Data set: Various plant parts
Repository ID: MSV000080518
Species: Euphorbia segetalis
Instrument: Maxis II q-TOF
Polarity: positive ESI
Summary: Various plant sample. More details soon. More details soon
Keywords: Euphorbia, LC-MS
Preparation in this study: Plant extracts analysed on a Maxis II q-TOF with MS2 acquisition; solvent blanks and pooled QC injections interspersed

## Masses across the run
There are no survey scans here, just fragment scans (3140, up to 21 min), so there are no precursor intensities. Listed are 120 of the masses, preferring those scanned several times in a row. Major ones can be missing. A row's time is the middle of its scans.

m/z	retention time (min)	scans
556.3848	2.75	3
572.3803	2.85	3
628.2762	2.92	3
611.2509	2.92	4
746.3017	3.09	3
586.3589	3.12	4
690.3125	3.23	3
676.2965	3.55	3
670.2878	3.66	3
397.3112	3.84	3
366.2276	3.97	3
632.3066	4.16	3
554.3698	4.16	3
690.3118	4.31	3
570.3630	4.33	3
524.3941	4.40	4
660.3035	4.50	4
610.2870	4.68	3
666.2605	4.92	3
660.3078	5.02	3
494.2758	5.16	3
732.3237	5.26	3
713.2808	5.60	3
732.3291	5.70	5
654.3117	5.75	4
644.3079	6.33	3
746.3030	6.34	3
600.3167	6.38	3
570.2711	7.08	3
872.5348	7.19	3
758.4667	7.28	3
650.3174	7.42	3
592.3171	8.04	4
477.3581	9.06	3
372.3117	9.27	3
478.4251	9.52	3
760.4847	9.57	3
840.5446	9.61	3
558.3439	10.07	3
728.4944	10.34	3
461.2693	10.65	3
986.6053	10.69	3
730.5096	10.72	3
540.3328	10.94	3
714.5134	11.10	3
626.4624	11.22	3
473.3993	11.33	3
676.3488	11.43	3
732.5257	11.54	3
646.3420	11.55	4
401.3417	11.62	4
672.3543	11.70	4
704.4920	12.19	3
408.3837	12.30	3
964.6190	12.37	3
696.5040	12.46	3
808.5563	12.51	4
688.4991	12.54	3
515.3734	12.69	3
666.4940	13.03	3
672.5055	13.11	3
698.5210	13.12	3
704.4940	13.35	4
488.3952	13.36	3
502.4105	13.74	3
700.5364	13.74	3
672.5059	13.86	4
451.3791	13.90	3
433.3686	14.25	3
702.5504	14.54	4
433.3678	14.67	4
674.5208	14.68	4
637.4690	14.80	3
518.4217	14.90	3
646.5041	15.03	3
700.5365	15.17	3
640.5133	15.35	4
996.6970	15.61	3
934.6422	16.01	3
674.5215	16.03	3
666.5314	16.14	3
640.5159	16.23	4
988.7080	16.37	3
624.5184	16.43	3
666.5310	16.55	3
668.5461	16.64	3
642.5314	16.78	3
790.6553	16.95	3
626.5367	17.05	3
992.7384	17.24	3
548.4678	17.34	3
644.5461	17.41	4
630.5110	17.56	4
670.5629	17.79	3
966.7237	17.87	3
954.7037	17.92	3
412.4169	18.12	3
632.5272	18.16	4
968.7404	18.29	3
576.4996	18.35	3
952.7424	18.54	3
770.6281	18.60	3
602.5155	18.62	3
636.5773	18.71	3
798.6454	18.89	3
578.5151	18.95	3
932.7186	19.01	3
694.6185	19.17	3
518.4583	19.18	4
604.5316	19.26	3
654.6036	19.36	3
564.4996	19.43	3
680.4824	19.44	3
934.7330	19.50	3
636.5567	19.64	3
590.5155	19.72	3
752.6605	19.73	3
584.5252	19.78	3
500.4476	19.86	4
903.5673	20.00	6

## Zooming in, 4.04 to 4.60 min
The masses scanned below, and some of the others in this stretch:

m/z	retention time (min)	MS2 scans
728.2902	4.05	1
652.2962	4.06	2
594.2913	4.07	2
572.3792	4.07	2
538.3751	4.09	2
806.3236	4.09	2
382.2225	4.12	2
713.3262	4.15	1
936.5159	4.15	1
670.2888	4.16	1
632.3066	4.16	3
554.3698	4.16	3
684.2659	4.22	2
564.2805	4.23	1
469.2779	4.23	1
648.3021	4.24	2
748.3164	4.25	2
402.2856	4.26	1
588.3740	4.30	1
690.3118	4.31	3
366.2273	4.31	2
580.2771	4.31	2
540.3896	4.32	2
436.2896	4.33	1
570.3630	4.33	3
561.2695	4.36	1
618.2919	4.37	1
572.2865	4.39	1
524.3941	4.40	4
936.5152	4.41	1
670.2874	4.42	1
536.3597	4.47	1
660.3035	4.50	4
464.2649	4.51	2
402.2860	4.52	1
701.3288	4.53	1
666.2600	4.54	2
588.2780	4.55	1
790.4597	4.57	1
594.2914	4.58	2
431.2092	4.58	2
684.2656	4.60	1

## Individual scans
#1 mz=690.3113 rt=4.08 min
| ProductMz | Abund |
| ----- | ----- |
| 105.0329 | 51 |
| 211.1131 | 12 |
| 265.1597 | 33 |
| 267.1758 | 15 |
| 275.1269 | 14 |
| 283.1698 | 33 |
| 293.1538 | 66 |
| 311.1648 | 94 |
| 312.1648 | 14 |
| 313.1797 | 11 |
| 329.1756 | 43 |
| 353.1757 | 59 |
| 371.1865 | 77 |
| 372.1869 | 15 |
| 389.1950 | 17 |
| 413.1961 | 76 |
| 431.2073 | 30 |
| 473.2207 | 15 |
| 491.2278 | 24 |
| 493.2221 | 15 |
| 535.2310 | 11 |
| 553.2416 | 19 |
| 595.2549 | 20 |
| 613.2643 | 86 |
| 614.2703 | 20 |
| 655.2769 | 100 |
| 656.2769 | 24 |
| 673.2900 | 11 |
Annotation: The ion is C35H48NO13+.
Annotated peaks: 105.0329: C7H5O+; 275.1269: C16H19O4+; 283.1698: C19H23O2+; 293.1538: C20H21O2+; 311.1648: C20H23O3+; 312.1648: C12H26NO8+; 313.1797: C20H25O3+; 329.1756: C23H23NO+•; 353.1757: C25H23NO+•; 371.1865: C25H25NO2+•; 389.1950: C22H29O6+; 413.1961: C24H29O6+; 473.2207: C19H37O13+; 491.2278: C26H35O9+ (C9H13NO4 lost); 493.2221: C29H33O7+ (C6H15NO6 lost); 553.2416: C31H37O9+ (C4H11NO4 lost); 595.2549: C33H39O10+; 613.2643: C33H41O11+ (C2H7NO2 lost)

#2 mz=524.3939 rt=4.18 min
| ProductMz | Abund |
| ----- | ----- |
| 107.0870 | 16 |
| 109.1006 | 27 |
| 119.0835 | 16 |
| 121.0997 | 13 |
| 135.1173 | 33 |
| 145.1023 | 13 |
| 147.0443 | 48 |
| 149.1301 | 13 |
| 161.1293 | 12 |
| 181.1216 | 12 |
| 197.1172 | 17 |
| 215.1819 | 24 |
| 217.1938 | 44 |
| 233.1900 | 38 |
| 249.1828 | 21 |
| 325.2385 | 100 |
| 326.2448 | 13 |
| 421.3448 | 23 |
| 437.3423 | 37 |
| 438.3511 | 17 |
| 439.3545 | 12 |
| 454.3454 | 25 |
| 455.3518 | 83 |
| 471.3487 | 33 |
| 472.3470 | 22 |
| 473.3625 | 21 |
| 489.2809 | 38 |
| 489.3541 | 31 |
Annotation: Likely formula C30H50O6 ([M+NH4]+, ion C30H54NO6+).

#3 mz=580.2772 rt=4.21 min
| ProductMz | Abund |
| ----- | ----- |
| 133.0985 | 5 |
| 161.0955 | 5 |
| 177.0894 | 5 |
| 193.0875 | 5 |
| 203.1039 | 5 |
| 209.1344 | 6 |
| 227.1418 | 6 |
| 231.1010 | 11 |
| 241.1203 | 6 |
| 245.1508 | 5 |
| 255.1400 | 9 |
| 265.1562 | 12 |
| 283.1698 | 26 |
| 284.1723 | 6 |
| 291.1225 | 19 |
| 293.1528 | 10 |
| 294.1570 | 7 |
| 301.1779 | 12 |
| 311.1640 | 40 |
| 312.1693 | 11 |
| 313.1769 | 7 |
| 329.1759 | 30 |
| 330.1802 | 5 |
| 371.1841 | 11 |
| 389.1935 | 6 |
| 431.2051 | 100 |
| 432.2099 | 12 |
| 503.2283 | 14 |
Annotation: Likely formula C29H38O11 ([M+NH4]+, ion C29H42NO11+). Likely class: Prenol lipids.
Annotated peaks: 161.0955: C11H13O+; 227.1418: C16H19O+; 231.1010: C14H15O3+; 283.1698: C19H23O2+; 291.1225: C16H19O5+; 293.1528: C20H21O2+; 301.1779: C19H25O3+; 311.1640: C20H23O3+; 371.1841: C22H27O5+; 389.1935: C22H29O6+ (C7H13NO5 lost); 431.2051: C24H31O7+ (C5H11NO4 lost); 503.2283: C27H35O9+ (C2H7NO2 lost)

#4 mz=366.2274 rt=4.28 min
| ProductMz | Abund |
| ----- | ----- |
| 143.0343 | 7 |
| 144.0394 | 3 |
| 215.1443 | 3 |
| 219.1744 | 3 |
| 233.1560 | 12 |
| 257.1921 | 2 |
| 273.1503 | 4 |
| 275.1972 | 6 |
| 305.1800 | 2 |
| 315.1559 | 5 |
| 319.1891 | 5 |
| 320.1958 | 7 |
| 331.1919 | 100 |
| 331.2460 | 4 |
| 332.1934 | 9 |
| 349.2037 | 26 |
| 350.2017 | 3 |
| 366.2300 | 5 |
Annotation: The ion is C20H32NO5+. This scan alone may not settle the call.

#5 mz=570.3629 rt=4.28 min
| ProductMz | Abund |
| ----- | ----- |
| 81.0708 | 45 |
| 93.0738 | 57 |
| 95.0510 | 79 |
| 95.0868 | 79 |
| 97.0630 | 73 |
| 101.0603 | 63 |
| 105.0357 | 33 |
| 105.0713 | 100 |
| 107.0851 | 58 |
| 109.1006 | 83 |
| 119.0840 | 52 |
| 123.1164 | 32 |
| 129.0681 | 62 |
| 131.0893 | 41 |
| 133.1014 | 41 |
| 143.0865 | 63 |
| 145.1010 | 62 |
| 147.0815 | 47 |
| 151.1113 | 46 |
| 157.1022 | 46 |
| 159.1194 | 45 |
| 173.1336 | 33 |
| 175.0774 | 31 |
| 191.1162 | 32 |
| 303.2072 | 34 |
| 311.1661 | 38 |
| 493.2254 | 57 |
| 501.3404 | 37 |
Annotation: The ion is C30H52NO9+. This scan alone may not settle the call.

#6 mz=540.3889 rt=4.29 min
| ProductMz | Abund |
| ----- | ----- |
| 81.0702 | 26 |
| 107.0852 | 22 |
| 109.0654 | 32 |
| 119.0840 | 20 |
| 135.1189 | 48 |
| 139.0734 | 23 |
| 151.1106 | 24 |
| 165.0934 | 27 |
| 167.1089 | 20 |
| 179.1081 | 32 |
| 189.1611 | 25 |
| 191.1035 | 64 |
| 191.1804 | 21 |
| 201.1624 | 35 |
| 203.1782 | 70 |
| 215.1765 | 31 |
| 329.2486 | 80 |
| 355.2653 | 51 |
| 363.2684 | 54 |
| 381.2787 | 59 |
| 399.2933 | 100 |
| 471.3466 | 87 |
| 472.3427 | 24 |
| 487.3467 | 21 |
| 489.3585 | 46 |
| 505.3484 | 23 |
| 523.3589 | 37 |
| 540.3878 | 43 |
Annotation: The ion is C30H54NO7+. This scan alone may not settle the call.

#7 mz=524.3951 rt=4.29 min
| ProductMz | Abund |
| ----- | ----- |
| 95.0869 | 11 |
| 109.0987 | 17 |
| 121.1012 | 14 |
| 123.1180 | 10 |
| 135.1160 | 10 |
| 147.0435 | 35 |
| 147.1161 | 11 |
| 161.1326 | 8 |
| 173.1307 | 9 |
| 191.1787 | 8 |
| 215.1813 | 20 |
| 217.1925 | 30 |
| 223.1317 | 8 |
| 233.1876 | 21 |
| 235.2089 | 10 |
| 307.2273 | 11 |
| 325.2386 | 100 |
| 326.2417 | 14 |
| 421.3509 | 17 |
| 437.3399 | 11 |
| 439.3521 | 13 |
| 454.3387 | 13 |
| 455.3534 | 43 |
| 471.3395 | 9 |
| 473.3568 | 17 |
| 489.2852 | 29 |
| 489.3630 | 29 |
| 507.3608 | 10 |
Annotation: Best ion formula, uncertain: C30H54NO6+.

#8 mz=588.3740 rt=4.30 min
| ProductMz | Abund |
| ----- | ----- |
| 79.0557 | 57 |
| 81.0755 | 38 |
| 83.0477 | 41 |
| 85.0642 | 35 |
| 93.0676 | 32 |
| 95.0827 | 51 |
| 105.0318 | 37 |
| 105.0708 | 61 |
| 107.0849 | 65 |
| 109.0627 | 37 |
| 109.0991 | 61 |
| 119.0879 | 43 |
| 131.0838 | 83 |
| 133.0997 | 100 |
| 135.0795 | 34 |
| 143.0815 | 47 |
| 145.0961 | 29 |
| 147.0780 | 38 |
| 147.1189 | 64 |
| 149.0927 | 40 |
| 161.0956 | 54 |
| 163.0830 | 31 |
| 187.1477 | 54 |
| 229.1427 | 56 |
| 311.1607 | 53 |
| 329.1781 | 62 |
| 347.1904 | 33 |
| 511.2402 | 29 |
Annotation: Best ion formula, uncertain: C30H54NO10+. Another ion of the same compound would help confirm this.

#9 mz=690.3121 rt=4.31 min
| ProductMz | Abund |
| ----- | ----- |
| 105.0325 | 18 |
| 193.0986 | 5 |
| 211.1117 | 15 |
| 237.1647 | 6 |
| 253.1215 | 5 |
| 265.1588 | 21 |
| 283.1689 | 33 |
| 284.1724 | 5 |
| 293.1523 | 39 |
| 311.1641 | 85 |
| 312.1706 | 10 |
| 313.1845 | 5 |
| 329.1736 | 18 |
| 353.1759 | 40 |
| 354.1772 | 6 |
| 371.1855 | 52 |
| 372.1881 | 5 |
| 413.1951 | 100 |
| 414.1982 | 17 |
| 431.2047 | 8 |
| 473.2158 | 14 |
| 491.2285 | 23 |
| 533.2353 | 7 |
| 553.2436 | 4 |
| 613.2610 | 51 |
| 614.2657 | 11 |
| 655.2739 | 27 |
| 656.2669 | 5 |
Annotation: The ion is C35H48NO13+.
Annotated peaks: 105.0325: C7H5O+; 211.1117: C15H15O+; 253.1215: C17H17O2+; 265.1588: C19H21O+; 283.1689: C19H23O2+; 293.1523: C20H21O2+; 311.1641: C20H23O3+; 312.1706: C20H24O3+•; 313.1845: C13H29O8+; 329.1736: C20H25O4+; 353.1759: C25H23NO+•; 371.1855: C22H27O5+; 413.1951: C24H29O6+; 431.2047: C24H31O7+; 473.2158: C26H33O8+; 533.2353: C28H37O10+ (C7H11NO3 lost); 553.2436: C31H37O9+ (C4H11NO4 lost); 613.2610: C33H41O11+ (C2H7NO2 lost); 655.2739: C35H43O12+ (H2O + NH3 lost); 656.2669: C34H42NO12+

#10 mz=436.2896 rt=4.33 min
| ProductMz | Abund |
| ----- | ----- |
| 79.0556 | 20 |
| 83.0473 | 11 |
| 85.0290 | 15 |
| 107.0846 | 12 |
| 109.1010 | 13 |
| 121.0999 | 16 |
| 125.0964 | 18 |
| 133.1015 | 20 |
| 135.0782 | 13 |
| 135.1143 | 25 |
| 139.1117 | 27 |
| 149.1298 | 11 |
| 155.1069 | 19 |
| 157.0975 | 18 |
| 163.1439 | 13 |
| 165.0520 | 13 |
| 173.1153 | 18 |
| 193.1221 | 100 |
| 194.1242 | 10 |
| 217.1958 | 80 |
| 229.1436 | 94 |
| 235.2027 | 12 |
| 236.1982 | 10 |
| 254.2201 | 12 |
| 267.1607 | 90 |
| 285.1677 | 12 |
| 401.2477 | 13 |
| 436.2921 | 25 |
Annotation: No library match. Formula: undetermined. Low-mass fragments fit 163.1439 C7H19N2O2+, 155.1069 C9H15O2+, 139.1117 C9H15O+, 125.0964 C8H13O+, 109.1010 C8H13+, 107.0846 C8H11+, 85.0290 C4H5O2+.

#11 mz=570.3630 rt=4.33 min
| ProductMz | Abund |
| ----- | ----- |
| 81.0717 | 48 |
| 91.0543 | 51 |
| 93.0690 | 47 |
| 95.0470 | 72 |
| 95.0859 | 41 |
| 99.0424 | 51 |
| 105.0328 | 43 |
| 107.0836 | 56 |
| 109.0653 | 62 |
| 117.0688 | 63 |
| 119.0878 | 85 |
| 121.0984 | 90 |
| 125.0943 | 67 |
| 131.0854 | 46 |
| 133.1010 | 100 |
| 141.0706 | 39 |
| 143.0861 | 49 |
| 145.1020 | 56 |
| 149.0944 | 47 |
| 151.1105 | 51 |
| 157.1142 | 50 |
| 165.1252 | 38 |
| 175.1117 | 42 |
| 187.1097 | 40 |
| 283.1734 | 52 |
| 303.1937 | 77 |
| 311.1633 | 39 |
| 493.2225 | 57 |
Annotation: Best ion formula, uncertain: C30H52NO9+. Much of the strong signal is not assigned to this ion.

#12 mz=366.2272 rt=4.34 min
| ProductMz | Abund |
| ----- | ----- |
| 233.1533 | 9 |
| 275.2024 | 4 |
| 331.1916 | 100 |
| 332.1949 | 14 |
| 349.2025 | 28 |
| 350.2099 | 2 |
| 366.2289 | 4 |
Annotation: The ion is C20H32NO5+. This scan alone may not settle the call.

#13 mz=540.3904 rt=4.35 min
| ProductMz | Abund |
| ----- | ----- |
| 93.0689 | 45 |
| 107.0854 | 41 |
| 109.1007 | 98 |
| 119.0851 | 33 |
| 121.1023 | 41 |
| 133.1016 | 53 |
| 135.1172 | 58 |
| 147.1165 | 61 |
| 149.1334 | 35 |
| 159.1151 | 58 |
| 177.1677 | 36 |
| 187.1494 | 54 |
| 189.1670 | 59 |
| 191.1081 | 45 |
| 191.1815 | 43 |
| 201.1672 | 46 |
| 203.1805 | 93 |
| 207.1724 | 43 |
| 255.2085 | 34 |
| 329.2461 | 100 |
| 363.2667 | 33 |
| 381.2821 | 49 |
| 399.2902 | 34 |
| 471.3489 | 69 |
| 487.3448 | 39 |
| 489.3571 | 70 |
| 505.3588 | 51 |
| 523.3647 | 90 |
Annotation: The ion is C30H54NO7+.

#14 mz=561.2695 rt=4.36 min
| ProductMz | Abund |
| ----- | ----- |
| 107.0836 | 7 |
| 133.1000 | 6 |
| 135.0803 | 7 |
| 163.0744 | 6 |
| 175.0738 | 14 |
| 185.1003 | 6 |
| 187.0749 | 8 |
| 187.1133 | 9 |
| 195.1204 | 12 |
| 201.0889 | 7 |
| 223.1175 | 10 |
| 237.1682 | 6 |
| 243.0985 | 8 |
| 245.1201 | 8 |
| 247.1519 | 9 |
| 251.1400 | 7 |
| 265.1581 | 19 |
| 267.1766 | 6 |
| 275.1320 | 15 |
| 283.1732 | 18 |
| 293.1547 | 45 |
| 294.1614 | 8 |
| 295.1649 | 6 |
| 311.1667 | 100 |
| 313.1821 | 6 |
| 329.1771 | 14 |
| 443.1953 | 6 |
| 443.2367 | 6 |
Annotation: Best ion formula, uncertain: C30H41O10+. This scan alone may not settle the call.

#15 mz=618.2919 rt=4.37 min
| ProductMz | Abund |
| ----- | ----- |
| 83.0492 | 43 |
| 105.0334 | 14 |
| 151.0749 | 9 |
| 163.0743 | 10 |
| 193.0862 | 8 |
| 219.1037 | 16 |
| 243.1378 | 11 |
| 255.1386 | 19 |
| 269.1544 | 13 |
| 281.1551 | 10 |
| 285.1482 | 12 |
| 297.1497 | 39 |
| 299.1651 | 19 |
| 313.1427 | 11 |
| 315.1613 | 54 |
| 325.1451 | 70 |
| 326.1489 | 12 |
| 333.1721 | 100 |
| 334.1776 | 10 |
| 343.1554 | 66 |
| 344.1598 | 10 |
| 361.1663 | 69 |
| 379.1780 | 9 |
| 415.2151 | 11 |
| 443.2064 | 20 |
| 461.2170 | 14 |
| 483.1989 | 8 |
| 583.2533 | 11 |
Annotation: The ion is C32H44NO11+.
Annotated peaks: 83.0492: C5H7O+; 105.0334: C7H5O+; 151.0749: C9H11O2+; 163.0743: C10H11O2+; 193.0862: C11H13O3+; 219.1037: C16H13N+•; 243.1378: C16H19O2+; 285.1482: C18H21O3+; 297.1497: C22H19N+•; 299.1651: C22H21N+•; 313.1427: C19H21O4+; 315.1613: C22H21NO+•; 325.1451: C23H19NO+•; 333.1721: C22H23NO2+•; 361.1663: C23H23NO3+•; 415.2151: C17H35O11+; 443.2064: C25H31O7+ (C7H13NO4 lost); 461.2170: C25H33O8+ (C7H11NO3 lost); 483.1989: C27H31O8+ (C5H13NO3 lost); 583.2533: C32H39O10+ (H2O + NH3 lost)

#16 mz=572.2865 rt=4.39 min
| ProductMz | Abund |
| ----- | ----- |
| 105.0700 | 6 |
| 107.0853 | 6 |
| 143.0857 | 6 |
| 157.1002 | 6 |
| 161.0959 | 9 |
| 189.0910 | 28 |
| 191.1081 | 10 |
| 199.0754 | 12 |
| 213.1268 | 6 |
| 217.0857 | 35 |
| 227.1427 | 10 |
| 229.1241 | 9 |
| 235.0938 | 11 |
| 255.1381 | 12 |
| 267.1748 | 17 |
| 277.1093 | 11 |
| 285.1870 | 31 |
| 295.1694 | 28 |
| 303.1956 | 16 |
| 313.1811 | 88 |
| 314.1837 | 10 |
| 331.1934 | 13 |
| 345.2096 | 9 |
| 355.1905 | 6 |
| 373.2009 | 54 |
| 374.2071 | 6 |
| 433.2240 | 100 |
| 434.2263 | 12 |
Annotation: The ion is C31H42NO9+. Likely class: Prenol lipids.
Annotated peaks: 105.0700: C8H9+; 107.0853: C8H11+; 143.0857: C11H11+; 157.1002: C12H13+; 161.0959: C11H13O+; 189.0910: C12H13O2+; 199.0754: C13H11O2+; 213.1268: C15H17O+; 217.0857: C13H13O3+; 227.1427: C16H19O+; 255.1381: C17H19O2+; 267.1748: C19H23O+; 277.1093: C18H15NO2+•; 295.1694: C20H23O2+; 303.1956: C19H27O3+; 313.1811: C23H23N+•; 331.1934: C23H25NO+•; 355.1905: C22H27O4+; 373.2009: C22H29O5+ (C9H13NO4 lost); 433.2240: C27H31NO4+•

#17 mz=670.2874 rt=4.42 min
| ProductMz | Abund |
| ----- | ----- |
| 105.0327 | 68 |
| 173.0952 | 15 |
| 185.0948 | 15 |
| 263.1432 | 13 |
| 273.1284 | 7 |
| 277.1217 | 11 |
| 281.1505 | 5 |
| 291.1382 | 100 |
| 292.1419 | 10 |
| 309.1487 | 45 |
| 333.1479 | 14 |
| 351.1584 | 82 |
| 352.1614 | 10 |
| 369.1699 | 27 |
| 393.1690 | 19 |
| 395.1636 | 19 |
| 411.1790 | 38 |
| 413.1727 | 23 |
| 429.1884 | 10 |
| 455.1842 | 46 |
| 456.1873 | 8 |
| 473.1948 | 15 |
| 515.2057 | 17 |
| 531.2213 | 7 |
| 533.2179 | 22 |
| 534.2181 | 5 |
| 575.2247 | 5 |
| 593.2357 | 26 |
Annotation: The ion is C35H44NO12+.
Annotated peaks: 105.0327: C7H5O+; 173.0952: C12H13O+; 185.0948: C13H13O+; 263.1432: C19H19O+; 277.1217: C19H17O2+; 291.1382: C20H19O2+; 309.1487: C20H21O3+; 333.1479: C22H21O3+; 351.1584: C22H23O4+; 369.1699: C22H25O5+; 393.1690: C24H25O5+; 411.1790: C24H27O6+; 413.1727: C27H25O4+; 429.1884: C24H29O7+; 473.1948: C29H29O6+ (C6H15NO6 lost); 531.2213: C28H35O10+ (C7H9NO2 lost); 575.2247: C33H35O9+; 593.2357: C33H37O10+ (C2H7NO2 lost)

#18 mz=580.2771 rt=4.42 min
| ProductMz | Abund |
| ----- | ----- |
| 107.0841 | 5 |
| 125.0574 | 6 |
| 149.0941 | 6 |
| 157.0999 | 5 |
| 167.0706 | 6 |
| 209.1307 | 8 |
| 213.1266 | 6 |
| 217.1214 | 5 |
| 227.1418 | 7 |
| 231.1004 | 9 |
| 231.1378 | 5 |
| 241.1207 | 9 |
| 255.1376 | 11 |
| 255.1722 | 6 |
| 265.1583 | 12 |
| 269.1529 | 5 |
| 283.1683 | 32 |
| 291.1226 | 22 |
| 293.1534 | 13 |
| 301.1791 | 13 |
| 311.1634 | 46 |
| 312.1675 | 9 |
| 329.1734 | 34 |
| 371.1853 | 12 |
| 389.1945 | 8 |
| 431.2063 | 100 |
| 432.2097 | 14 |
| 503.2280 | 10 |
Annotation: Likely formula C29H38O11 ([M+NH4]+, ion C29H42NO11+). Likely class: Prenol lipids.
Annotated peaks: 157.0999: C12H13+; 167.0706: C9H11O3+; 213.1266: C15H17O+; 217.1214: C14H17O2+; 227.1418: C16H19O+; 231.1004: C14H15O3+; 231.1378: C15H19O2+; 241.1207: C16H17O2+; 255.1376: C17H19O2+; 265.1583: C19H21O+; 269.1529: C18H21O2+; 283.1683: C19H23O2+; 291.1226: C16H19O5+; 293.1534: C20H21O2+; 301.1791: C19H25O3+; 311.1634: C20H23O3+; 329.1734: C20H25O4+; 371.1853: C22H27O5+; 389.1945: C22H29O6+ (C7H13NO5 lost); 431.2063: C24H31O7+ (C5H11NO4 lost); 503.2280: C27H35O9+ (C2H7NO2 lost)

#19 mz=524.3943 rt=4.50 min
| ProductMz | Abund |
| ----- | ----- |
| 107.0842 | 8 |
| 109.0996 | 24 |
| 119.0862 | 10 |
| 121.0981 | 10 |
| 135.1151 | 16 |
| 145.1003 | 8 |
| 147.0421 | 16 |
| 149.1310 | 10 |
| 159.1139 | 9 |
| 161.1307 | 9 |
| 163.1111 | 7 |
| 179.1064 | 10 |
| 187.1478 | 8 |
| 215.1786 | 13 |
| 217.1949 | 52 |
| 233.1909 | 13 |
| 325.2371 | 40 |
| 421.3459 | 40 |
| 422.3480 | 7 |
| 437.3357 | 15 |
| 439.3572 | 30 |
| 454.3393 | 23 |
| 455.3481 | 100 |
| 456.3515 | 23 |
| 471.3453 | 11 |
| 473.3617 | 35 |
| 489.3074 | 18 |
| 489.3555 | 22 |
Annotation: Best ion formula, uncertain: C30H54NO6+. Another ion of the same compound would help confirm this.

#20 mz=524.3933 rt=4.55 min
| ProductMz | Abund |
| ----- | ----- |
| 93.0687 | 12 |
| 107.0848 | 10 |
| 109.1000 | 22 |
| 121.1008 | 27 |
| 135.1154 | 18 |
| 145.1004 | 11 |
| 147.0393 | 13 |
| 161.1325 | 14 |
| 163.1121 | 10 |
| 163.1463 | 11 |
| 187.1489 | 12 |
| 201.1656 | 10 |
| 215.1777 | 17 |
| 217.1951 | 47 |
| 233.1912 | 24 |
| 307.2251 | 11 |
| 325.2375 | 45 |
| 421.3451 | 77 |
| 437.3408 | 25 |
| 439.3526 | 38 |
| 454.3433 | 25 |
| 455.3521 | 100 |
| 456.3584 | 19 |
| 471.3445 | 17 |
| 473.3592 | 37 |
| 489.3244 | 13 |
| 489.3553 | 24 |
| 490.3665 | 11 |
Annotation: Likely formula C30H50O6 ([M+NH4]+, ion C30H54NO6+).

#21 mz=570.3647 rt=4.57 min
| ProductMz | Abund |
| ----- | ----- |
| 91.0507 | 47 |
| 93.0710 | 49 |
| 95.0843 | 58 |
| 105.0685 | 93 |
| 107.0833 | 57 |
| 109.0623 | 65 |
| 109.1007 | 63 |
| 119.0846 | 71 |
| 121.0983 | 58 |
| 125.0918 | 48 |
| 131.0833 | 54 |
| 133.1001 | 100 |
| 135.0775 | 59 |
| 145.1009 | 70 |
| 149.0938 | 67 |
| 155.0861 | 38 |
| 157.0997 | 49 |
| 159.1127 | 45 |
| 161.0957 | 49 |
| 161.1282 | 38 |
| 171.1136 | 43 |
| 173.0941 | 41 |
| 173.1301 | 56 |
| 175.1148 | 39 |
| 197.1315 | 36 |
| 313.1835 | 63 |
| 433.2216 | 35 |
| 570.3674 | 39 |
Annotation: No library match. Formula: undetermined. Low-mass fragments fit 161.1282 C7H17N2O2+, 159.1127 C7H15N2O2+, 145.1009 C11H13+, 119.0846 C9H11+, 109.1007 C8H13+.

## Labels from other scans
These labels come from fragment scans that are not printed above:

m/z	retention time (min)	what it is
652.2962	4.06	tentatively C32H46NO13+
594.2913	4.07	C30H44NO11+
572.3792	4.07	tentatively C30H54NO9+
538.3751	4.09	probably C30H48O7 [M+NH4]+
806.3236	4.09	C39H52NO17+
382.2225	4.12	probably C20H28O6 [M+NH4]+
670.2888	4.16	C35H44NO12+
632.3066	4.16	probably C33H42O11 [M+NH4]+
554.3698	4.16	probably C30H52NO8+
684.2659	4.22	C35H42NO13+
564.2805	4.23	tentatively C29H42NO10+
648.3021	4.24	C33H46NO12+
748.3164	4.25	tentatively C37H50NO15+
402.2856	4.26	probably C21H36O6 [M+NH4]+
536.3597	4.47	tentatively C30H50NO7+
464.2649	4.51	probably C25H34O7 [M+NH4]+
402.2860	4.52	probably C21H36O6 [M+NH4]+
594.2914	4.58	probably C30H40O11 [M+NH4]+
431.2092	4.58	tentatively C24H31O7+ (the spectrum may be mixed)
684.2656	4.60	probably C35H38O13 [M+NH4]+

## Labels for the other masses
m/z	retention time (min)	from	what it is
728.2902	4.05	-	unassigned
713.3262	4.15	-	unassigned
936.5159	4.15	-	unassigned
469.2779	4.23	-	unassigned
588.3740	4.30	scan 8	tentatively C30H54NO10+
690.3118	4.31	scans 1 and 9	C35H48NO13+
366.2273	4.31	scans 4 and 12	probably C20H32NO5+
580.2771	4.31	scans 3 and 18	probably C29H38O11 [M+NH4]+
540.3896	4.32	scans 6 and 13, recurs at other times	probably C30H54NO7+ (perhaps background, or a peak's tail)
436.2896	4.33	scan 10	unassigned
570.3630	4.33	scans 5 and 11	probably C30H52NO9+
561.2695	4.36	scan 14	tentatively C30H41O10+
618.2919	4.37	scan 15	C32H44NO11+
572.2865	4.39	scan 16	C31H42NO9+
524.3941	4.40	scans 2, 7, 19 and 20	probably C30H50O6 [M+NH4]+
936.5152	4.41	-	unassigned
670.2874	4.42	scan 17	C35H44NO12+
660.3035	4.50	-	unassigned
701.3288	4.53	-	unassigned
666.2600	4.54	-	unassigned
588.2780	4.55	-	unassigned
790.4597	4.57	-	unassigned